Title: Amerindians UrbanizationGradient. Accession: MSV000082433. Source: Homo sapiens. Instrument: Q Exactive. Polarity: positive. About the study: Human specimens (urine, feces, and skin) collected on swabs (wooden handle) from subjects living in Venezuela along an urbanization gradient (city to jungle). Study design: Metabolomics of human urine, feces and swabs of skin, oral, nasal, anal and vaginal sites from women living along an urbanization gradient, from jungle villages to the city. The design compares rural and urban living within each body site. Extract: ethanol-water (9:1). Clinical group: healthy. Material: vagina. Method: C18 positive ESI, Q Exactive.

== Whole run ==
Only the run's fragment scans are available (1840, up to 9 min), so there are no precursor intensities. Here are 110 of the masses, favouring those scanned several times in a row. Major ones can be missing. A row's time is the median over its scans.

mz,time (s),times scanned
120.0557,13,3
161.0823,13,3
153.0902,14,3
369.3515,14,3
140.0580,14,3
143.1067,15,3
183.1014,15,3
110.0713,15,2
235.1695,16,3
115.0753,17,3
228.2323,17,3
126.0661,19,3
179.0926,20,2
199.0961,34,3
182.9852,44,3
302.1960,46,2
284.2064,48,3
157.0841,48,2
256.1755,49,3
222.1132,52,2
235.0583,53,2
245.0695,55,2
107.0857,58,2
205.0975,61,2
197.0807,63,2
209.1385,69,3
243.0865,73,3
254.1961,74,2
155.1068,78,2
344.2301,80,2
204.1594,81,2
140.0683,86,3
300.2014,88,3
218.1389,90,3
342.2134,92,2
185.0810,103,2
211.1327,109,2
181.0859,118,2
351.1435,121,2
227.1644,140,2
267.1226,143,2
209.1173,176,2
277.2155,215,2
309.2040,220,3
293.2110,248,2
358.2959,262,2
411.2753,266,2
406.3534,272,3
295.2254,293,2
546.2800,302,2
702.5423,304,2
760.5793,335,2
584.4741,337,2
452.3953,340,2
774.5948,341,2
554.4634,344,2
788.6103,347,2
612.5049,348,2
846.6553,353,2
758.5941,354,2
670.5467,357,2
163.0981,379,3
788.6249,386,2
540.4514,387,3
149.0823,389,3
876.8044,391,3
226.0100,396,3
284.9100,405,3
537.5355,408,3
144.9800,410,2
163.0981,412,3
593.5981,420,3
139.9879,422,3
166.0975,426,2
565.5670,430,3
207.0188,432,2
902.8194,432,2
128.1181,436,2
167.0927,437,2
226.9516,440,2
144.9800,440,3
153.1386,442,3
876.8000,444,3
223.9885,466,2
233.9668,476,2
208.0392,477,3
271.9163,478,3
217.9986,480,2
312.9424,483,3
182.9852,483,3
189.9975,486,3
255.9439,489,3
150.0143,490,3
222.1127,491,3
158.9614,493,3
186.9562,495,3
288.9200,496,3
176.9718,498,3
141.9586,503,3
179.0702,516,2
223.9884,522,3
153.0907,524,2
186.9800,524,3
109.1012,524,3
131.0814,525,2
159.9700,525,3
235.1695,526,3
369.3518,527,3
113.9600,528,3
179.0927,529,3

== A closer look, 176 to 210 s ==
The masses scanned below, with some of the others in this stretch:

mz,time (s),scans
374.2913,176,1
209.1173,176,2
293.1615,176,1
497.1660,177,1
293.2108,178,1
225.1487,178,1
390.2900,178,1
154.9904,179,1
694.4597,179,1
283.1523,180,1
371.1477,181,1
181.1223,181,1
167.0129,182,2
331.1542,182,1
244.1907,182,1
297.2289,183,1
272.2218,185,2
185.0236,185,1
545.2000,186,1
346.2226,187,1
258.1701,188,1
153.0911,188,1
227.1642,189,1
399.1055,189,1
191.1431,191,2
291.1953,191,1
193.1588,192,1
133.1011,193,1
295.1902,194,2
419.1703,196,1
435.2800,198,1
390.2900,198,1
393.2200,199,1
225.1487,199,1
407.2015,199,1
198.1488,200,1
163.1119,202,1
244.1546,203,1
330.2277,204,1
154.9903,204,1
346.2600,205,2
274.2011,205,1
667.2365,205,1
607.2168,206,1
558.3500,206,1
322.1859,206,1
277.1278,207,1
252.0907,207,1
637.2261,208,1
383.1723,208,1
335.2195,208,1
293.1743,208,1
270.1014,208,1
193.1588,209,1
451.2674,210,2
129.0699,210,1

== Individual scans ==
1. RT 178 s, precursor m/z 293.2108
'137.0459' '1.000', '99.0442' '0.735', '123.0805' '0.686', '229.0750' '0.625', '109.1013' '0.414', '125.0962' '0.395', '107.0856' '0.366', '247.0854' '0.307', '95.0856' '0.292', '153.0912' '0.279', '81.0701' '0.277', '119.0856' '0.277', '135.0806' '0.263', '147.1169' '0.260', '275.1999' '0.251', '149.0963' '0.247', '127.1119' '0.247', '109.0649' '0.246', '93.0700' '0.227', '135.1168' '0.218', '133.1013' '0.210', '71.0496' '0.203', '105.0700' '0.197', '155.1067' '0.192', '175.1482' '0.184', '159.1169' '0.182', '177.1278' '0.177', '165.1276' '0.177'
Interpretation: C18H29O3+; most likely C18H28O3 as [M+H]+. No structure assigned. Estimated probability 0.79.
Peak assignments:
- m/z 71.0496 C4H7O+
- m/z 81.0701 C6H9+
- m/z 93.0700 C7H9+
- m/z 95.0856 C7H11+
- m/z 99.0442 C5H7O2+
- m/z 105.0700 C8H9+
- m/z 107.0856 C8H11+
- m/z 109.0649 C7H9O+
- m/z 109.1013 C8H13+
- m/z 119.0856 C9H11+
- m/z 123.0805 C8H11O+
- m/z 125.0962 C8H13O+
- m/z 127.1119 C8H15O+
- m/z 133.1013 C10H13+
- m/z 135.0806 C9H11O+
- m/z 135.1168 C10H15+
- m/z 147.1169 C11H15+
- m/z 149.0963 C10H13O+
- m/z 153.0912 C9H13O2+
- m/z 155.1067 C9H15O2+
- m/z 159.1169 C12H15+
- m/z 165.1276 C11H17O+
- m/z 175.1482 C13H19+
- m/z 177.1278 C12H17O+
- m/z 275.1999 C18H27O2+ loss of H2O

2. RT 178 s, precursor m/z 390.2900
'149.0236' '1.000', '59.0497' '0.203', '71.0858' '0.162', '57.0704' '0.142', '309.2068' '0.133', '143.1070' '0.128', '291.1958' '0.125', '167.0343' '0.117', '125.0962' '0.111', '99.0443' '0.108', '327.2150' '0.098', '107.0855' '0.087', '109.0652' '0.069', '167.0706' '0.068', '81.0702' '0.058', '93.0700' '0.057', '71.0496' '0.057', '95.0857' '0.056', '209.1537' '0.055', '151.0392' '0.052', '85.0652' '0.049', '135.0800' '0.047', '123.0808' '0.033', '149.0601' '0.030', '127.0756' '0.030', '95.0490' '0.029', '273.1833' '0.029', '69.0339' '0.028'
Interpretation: Fragments with one fitting formula: 143.1070 C8H15O2+, 109.0652 C7H9O+, 107.0855 C8H11+, 99.0443 C5H7O2+, 95.0857 C7H11+, 93.0700 C7H9+, 81.0702 C6H9+, 71.0858 C5H11+, 71.0496 C4H7O+, 59.0497 C3H7O+, 57.0704 C4H9+.

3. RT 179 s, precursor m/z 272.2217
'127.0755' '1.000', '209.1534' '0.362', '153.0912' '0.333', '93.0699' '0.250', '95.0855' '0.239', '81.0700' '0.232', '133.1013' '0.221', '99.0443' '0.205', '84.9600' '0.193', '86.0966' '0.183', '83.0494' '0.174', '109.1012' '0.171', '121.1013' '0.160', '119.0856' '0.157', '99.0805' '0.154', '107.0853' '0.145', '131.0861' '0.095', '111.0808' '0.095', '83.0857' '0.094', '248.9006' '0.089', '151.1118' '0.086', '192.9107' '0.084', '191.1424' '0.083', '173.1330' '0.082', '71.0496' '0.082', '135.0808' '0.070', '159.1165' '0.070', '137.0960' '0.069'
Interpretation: C15H30NO3+; most likely C15H26O3 as [M+NH4]+. No structure assigned. Estimated probability 0.77.
Peak assignments:
- m/z 71.0496 C4H7O+
- m/z 81.0700 C6H9+
- m/z 83.0494 C5H7O+
- m/z 83.0857 C6H11+
- m/z 93.0699 C7H9+
- m/z 95.0855 C7H11+
- m/z 99.0443 C5H7O2+
- m/z 99.0805 C6H11O+
- m/z 107.0853 C8H11+
- m/z 109.1012 C8H13+
- m/z 111.0808 C7H11O+
- m/z 119.0856 C9H11+
- m/z 121.1013 C9H13+
- m/z 127.0755 C7H11O2+
- m/z 131.0861 C10H11+
- m/z 133.1013 C10H13+
- m/z 135.0808 C9H11O+
- m/z 137.0960 C9H13O+
- m/z 159.1165 C12H15+
- m/z 173.1330 C13H17+
- m/z 191.1424 C13H19O+
- m/z 209.1534 C13H21O2+

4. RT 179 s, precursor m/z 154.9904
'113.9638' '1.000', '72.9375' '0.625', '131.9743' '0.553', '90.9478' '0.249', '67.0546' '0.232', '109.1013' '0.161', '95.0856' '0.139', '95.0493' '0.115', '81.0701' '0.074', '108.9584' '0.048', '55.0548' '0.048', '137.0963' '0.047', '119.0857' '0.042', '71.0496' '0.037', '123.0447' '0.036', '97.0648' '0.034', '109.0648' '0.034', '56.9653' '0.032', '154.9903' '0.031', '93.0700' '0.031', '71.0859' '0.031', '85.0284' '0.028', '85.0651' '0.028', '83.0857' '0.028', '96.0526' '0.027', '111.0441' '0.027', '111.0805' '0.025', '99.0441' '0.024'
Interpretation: Reads as inorganic or metal-containing ion. Estimated probability 0.80.

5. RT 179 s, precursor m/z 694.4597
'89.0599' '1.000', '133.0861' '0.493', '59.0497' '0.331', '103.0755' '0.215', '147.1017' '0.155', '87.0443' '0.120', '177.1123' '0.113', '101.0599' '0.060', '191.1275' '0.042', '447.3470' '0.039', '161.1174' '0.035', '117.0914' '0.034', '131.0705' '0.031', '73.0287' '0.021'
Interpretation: C31H68NO15+; most likely C31H64O15 as [M+NH4]+. No structure assigned. Estimated probability 0.84. Class: Organooxygen compounds.
Peak assignments:
- m/z 59.0497 C3H7O+
- m/z 87.0443 C4H7O2+
- m/z 89.0599 C4H9O2+
- m/z 101.0599 C5H9O2+
- m/z 103.0755 C5H11O2+
- m/z 133.0861 C6H13O3+
- m/z 147.1017 C7H15O3+
- m/z 177.1123 C8H17O4+
- m/z 191.1275 C9H19O4+

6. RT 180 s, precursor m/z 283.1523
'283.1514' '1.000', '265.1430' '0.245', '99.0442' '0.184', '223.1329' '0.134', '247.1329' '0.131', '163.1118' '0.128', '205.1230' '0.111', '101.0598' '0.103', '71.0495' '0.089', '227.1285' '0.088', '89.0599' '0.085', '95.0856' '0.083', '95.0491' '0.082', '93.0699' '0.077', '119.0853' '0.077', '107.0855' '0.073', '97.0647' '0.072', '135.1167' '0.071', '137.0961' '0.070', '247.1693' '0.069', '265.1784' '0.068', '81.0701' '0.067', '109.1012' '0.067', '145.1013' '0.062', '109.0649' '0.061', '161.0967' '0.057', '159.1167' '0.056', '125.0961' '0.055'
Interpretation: Neutral losses: H2O to 265.1430. Fragments with one fitting formula: 159.1167 C12H15+, 145.1013 C11H13+, 135.1167 C10H15+, 119.0853 C9H11+, 109.1012 C8H13+, 107.0855 C8H11+, 95.0856 C7H11+, 93.0699 C7H9+, 89.0599 C4H9O2+, 81.0701 C6H9+, 71.0495 C4H7O+. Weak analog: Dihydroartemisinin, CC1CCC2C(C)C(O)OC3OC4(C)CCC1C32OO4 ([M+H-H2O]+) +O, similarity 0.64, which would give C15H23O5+.

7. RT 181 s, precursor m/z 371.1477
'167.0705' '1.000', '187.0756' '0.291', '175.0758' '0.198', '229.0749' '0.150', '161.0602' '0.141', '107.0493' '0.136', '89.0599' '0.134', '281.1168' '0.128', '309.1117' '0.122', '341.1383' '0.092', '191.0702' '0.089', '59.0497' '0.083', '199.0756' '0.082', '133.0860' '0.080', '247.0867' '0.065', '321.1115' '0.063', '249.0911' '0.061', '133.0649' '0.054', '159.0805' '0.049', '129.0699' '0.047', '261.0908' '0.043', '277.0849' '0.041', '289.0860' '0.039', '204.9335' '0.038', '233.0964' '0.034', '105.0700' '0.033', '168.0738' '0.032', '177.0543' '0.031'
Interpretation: Best ion formula, uncertain: C21H23O6+. Estimated probability 0.88.
Ranked candidates for C21H24O7 [M+H-H2O]+:
- Simulanol, COc1cc(C2Oc3c(OC)cc(C=CCO)cc3C2CO)cc(OC)c1O, p=0.20
- other, p=0.80
Peak assignments:
- m/z 59.0497 C3H7O+
- m/z 107.0493 C7H7O+
- m/z 129.0699 C10H9+
- m/z 133.0649 C9H9O+
- m/z 159.0805 C11H11O+
- m/z 161.0602 C10H9O2+
- m/z 167.0705 C9H11O3+
- m/z 175.0758 C11H11O2+
- m/z 187.0756 C12H11O2+
- m/z 191.0702 C11H11O3+
- m/z 199.0756 C13H11O2+
- m/z 249.0911 C17H13O2+
- m/z 261.0908 C18H13O2+
- m/z 277.0849 C18H13O3+
- m/z 281.1168 C18H17O3+ loss of C3H6O3
- m/z 309.1117 C19H17O4+ loss of C2H6O2
- m/z 321.1115 C20H17O4+
- m/z 341.1383 C20H21O5+ loss of CH2O

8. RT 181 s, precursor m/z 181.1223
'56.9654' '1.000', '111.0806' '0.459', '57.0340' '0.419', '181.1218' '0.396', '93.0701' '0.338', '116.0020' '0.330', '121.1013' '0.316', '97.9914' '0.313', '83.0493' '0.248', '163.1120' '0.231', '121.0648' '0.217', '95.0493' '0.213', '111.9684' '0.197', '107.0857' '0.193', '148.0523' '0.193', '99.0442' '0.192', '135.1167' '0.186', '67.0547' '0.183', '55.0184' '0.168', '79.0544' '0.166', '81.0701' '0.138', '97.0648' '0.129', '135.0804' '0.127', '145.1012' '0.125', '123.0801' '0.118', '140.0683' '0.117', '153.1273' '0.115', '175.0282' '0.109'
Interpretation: Ion formula C11H17O2+; adduct and structure open. Possibly formed in the source. Estimated probability 1.00.
Peak assignments:
- m/z 55.0184 C3H3O+
- m/z 57.0340 C3H5O+
- m/z 67.0547 C5H7+
- m/z 79.0544 C6H7+
- m/z 81.0701 C6H9+
- m/z 83.0493 C5H7O+ loss of C6H10O
- m/z 93.0701 C7H9+ loss of C4H8O2
- m/z 95.0493 C6H7O+ loss of C5H10O
- m/z 97.0648 C6H9O+ loss of C5H8O
- m/z 99.0442 C5H7O2+ loss of C6H10
- m/z 107.0857 C8H11+ loss of C3H6O2
- m/z 111.0806 C7H11O+ loss of C4H6O
- m/z 121.0648 C8H9O+ loss of C3H8O
- m/z 121.1013 C9H13+ loss of C2H4O2
- m/z 123.0801 C8H11O+ loss of C3H6O
- m/z 135.0804 C9H11O+ loss of C2H6O
- m/z 135.1167 C10H15+ loss of CH2O2
- m/z 145.1012 C11H13+ loss of 2 H2O
- m/z 153.1273 C10H17O+ loss of CO
- m/z 163.1120 C11H15O+ loss of H2O
- m/z 181.1218 precursor

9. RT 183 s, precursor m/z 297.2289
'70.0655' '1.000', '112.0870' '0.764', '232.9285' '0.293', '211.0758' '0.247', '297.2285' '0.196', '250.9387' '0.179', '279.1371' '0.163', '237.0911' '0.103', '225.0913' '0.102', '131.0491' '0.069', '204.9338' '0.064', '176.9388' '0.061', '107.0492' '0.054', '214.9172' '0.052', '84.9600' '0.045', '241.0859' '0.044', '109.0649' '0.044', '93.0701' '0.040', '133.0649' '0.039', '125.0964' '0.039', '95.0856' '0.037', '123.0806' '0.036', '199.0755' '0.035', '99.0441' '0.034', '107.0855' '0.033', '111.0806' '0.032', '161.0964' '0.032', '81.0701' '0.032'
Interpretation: Fragments with one fitting formula: 112.0870 C5H10N3+, 70.0655 C4H8N+.

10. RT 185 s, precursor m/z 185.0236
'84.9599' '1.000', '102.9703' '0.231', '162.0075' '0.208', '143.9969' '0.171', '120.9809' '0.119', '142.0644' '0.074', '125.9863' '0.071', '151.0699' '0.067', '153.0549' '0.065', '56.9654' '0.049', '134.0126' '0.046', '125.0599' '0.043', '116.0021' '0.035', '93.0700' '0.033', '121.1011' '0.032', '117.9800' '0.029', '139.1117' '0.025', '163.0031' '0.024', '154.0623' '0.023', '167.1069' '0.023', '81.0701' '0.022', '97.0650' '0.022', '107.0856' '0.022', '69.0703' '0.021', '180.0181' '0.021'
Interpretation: Likely calcium adduct ion: CaC5H9N2O3+. Estimated probability 0.93.

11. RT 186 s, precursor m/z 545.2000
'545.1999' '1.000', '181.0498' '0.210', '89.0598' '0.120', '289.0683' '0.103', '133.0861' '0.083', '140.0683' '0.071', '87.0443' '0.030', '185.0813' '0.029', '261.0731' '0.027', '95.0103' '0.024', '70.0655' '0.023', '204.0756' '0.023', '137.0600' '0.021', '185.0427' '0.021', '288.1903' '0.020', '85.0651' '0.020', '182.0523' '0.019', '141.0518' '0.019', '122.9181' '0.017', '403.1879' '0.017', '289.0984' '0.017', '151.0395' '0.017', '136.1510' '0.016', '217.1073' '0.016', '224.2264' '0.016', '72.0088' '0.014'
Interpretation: Fragments with one fitting formula: 89.0598 C4H9O2+, 87.0443 C4H7O2+, 85.0651 C5H9O+, 72.0088 C2H2NO2+, 70.0655 C4H8N+.

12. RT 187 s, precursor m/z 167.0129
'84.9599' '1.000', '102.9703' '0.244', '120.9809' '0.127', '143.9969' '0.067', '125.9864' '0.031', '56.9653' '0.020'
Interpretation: Reads as inorganic or metal-containing ion. Estimated probability 0.80.

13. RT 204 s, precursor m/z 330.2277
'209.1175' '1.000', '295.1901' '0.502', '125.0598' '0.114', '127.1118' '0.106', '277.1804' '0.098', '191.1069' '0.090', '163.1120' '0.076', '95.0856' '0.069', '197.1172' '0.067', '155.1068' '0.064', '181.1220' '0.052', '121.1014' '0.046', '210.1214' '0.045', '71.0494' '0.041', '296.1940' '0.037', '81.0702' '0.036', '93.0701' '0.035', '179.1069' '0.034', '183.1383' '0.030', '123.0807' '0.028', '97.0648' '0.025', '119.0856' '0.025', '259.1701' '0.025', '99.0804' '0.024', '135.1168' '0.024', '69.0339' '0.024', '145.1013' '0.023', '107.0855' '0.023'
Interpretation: C17H32NO5+; most likely C17H28O5 as [M+NH4]+. No structure assigned. Much of the strong signal is not assigned to this ion.

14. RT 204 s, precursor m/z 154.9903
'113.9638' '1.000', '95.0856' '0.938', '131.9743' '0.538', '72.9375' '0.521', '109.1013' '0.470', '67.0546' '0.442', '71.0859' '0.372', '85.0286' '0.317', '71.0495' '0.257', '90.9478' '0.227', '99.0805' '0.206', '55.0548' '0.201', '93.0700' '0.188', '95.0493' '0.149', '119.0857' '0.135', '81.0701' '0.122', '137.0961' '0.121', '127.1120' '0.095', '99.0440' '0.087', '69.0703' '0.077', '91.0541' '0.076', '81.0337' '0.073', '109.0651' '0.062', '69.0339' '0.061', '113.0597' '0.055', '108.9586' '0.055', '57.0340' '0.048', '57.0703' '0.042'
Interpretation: Likely iron adduct ion: FeC4H7N2O+. This scan alone may not settle the call. Estimated probability 0.93.

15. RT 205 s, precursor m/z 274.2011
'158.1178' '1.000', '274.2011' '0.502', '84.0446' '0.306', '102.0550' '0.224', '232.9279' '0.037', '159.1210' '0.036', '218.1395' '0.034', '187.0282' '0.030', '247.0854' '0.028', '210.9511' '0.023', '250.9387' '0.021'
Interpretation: Best ion formula, uncertain: C14H28NO4+. Estimated probability 0.74.
Peak assignments:
- m/z 84.0446 C4H6NO+
- m/z 102.0550 C4H8NO2+
- m/z 158.1178 C8H16NO2+
- m/z 274.2011 precursor

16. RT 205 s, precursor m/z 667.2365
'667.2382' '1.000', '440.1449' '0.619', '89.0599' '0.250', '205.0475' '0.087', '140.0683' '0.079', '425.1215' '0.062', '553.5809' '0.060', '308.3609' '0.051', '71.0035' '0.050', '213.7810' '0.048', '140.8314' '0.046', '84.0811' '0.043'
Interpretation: Best ion formula, uncertain: C33H40NaO13+. Estimated probability 0.70.
Ranked candidates for C33H40O13 [M+Na]+:
- COc1cc(C2OCC3C(c4cc(OC)c(OC(CO)C(O)c5ccc(OC)c(O)c5OC)c(OC)c4)OCC23)cc(OC)c1O, p=0.46
- COc1cc(C(O)C(CO)Oc2c(OC)cc(C3OCC4C(c5cc(OC)c(O)c(OC)c5)OCC34)cc2OC)cc(OC)c1O, p=0.08
- other, p=0.46
Peak assignments:
- m/z 89.0599 C4H9O2+
- m/z 205.0475 C9H10NaO4+
- m/z 667.2382 precursor

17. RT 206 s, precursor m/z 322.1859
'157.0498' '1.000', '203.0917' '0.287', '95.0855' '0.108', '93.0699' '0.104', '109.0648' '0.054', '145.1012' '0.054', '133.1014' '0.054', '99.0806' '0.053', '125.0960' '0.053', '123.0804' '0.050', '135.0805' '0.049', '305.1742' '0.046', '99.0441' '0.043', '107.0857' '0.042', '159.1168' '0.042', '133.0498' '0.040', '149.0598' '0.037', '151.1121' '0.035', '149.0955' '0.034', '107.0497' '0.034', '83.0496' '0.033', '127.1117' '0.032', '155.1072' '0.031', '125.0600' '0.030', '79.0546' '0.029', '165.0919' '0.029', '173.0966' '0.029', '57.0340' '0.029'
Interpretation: C14H28NO7+; most likely C14H24O7 as [M+NH4]+. No structure assigned. Estimated probability 0.82.
Peak assignments:
- m/z 93.0699 C7H9+
- m/z 95.0855 C7H11+
- m/z 99.0441 C5H7O2+
- m/z 99.0806 C6H11O+
- m/z 107.0857 C8H11+
- m/z 109.0648 C7H9O+
- m/z 123.0804 C8H11O+
- m/z 125.0960 C8H13O+
- m/z 133.0498 C5H9O4+
- m/z 133.1014 C10H13+
- m/z 135.0805 C9H11O+
- m/z 145.1012 C11H13+
- m/z 157.0498 C7H9O4+
- m/z 159.1168 C12H15+
- m/z 203.0917 C9H15O5+

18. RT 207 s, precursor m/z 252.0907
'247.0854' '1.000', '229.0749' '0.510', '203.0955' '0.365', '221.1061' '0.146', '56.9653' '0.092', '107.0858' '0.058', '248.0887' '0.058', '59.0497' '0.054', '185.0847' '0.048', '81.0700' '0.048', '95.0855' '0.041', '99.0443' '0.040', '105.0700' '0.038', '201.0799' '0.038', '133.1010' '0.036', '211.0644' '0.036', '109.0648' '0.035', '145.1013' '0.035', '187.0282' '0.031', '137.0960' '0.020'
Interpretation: Fragments with one fitting formula: 107.0858 C8H11+, 59.0497 C3H7O+.

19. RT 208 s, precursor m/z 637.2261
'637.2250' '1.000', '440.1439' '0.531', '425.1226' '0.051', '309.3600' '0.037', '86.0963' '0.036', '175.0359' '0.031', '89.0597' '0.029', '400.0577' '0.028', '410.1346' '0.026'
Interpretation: Tentatively COc1ccc(C(O)C(CO)Oc2c(OC)cc(C3OCC4C(c5cc(OC)c(O)c(OC)c5)OCC34)cc2OC)cc1O or a related isomer (C32H38O12, [M+Na]+). Estimated probability 0.52. Class: Furanoid lignans.
Peak assignments:
- m/z 89.0597 C4H9O2+
- m/z 175.0359 C8H8NaO3+
- m/z 440.1439 C22H25NaO8+•
- m/z 637.2250 precursor

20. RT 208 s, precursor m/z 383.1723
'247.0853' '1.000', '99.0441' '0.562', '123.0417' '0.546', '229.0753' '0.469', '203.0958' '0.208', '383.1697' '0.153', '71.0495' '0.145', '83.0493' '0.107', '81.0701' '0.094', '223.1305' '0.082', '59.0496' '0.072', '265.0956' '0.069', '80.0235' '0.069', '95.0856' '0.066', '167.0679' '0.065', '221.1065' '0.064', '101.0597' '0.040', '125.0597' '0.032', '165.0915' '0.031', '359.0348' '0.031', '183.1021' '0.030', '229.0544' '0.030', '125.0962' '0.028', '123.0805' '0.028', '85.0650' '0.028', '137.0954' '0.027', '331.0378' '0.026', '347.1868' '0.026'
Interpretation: Best ion formula, uncertain: C18H24N4NaO4+. Estimated probability 0.68.
Peak assignments:
- m/z 59.0496 C3H7O+
- m/z 71.0495 C4H7O+
- m/z 81.0701 C6H9+
- m/z 83.0493 C5H7O+
- m/z 95.0856 C7H11+
- m/z 99.0441 C5H7O2+
- m/z 123.0417 C5H8NaO2+
- m/z 167.0679 C7H12NaO3+
- m/z 221.1065 C15H13N2+
- m/z 223.1305 C11H20NaO3+
- m/z 229.0753 C16H9N2+
- m/z 247.0853 C14H12N2NaO+
- m/z 265.0956 C14H14N2NaO2+
- m/z 383.1697 precursor

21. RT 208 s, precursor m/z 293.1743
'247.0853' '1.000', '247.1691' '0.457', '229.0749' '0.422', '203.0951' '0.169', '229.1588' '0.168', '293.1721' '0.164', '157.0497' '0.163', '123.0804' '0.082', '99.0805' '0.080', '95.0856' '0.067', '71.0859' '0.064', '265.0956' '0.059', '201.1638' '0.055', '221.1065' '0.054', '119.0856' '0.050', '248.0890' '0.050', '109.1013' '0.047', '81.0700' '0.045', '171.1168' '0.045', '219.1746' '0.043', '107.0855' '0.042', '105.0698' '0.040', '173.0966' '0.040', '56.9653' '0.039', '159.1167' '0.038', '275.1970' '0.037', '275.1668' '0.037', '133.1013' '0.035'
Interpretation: Best ion formula, uncertain: C17H25O4+. This scan alone may not settle the call. Much of the strong signal is not assigned to this ion.

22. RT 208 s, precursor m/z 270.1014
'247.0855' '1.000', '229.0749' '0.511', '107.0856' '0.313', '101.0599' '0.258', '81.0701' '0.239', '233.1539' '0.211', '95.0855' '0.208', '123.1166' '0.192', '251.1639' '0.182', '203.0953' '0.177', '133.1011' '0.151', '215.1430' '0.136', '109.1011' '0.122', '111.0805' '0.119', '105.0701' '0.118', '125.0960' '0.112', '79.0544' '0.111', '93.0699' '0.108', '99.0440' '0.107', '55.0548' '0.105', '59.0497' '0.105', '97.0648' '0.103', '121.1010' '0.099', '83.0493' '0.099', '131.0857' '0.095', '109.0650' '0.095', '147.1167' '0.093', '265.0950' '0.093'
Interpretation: Fragments with one fitting formula: 133.1011 C10H13+, 131.0857 C10H11+, 123.1166 C9H15+, 121.1010 C9H13+, 109.1011 C8H13+, 109.0650 C7H9O+, 107.0856 C8H11+, 105.0701 C8H9+, 101.0599 C5H9O2+, 95.0855 C7H11+, 93.0699 C7H9+, 81.0701 C6H9+, 79.0544 C6H7+, 59.0497 C3H7O+, 55.0548 C4H7+.

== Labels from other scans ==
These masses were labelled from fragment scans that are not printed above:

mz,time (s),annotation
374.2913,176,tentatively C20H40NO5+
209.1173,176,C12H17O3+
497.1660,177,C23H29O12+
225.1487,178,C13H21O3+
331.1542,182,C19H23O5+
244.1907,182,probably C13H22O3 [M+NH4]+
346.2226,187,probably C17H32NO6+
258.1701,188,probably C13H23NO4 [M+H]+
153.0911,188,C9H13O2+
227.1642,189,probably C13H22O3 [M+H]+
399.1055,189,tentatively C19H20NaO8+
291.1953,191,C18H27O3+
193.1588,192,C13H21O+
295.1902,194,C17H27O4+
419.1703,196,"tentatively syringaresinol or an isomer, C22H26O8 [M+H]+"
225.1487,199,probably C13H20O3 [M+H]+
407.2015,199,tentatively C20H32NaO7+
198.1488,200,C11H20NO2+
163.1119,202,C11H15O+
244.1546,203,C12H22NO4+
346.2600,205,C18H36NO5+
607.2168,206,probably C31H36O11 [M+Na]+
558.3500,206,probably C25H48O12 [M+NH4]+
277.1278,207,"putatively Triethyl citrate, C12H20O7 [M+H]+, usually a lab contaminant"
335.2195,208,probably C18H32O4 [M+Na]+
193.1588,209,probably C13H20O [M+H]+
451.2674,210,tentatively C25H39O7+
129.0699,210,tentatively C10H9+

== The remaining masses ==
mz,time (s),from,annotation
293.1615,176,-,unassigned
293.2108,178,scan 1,probably C18H28O3 [M+H]+
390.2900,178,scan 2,unassigned
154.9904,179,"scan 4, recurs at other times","probably an inorganic or metal-containing ion (perhaps background, or a peak's tail)"
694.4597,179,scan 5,probably C31H64O15 [M+NH4]+
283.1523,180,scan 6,unassigned
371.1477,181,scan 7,tentatively C21H23O6+
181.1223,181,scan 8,C11H17O2+
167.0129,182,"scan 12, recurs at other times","probably an inorganic or metal-containing ion (perhaps background, or a peak's tail)"
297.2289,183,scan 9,unassigned
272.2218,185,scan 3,probably C15H26O3 [M+NH4]+
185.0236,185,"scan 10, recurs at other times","probably a calcium adduct ion (perhaps background, or a peak's tail)"
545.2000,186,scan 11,unassigned
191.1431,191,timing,probably [M+H-2H2O]+ of the molecule that gives 227.1642 (C13H22O3)
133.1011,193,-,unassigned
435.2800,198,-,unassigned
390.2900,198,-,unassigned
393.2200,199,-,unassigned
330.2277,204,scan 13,probably C17H28O5 [M+NH4]+ (the spectrum may be mixed)
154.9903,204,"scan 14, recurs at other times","probably an iron adduct ion (perhaps background, or a peak's tail)"
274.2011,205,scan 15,tentatively C14H28NO4+
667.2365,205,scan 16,tentatively C33H40NaO13+
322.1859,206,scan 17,probably C14H24O7 [M+NH4]+
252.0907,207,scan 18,unassigned
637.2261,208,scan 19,"tentatively COc1ccc(C(O)C(CO)Oc2c(OC)cc(C3OCC4C(c5cc(OC)c(O)c(OC)c5)OCC34)cc2OC)cc1O or an isomer, C32H38O12 [M+Na]+"
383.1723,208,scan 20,tentatively C18H24N4NaO4+
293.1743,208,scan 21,tentatively C17H25O4+ (the spectrum may be mixed)
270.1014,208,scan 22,unassigned

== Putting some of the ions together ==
- At 189 s, 2 masses probably come from one molecule, C13H22O3: 227.1642 [M+H]+ and 191.1431 [M+H-2H2O]+.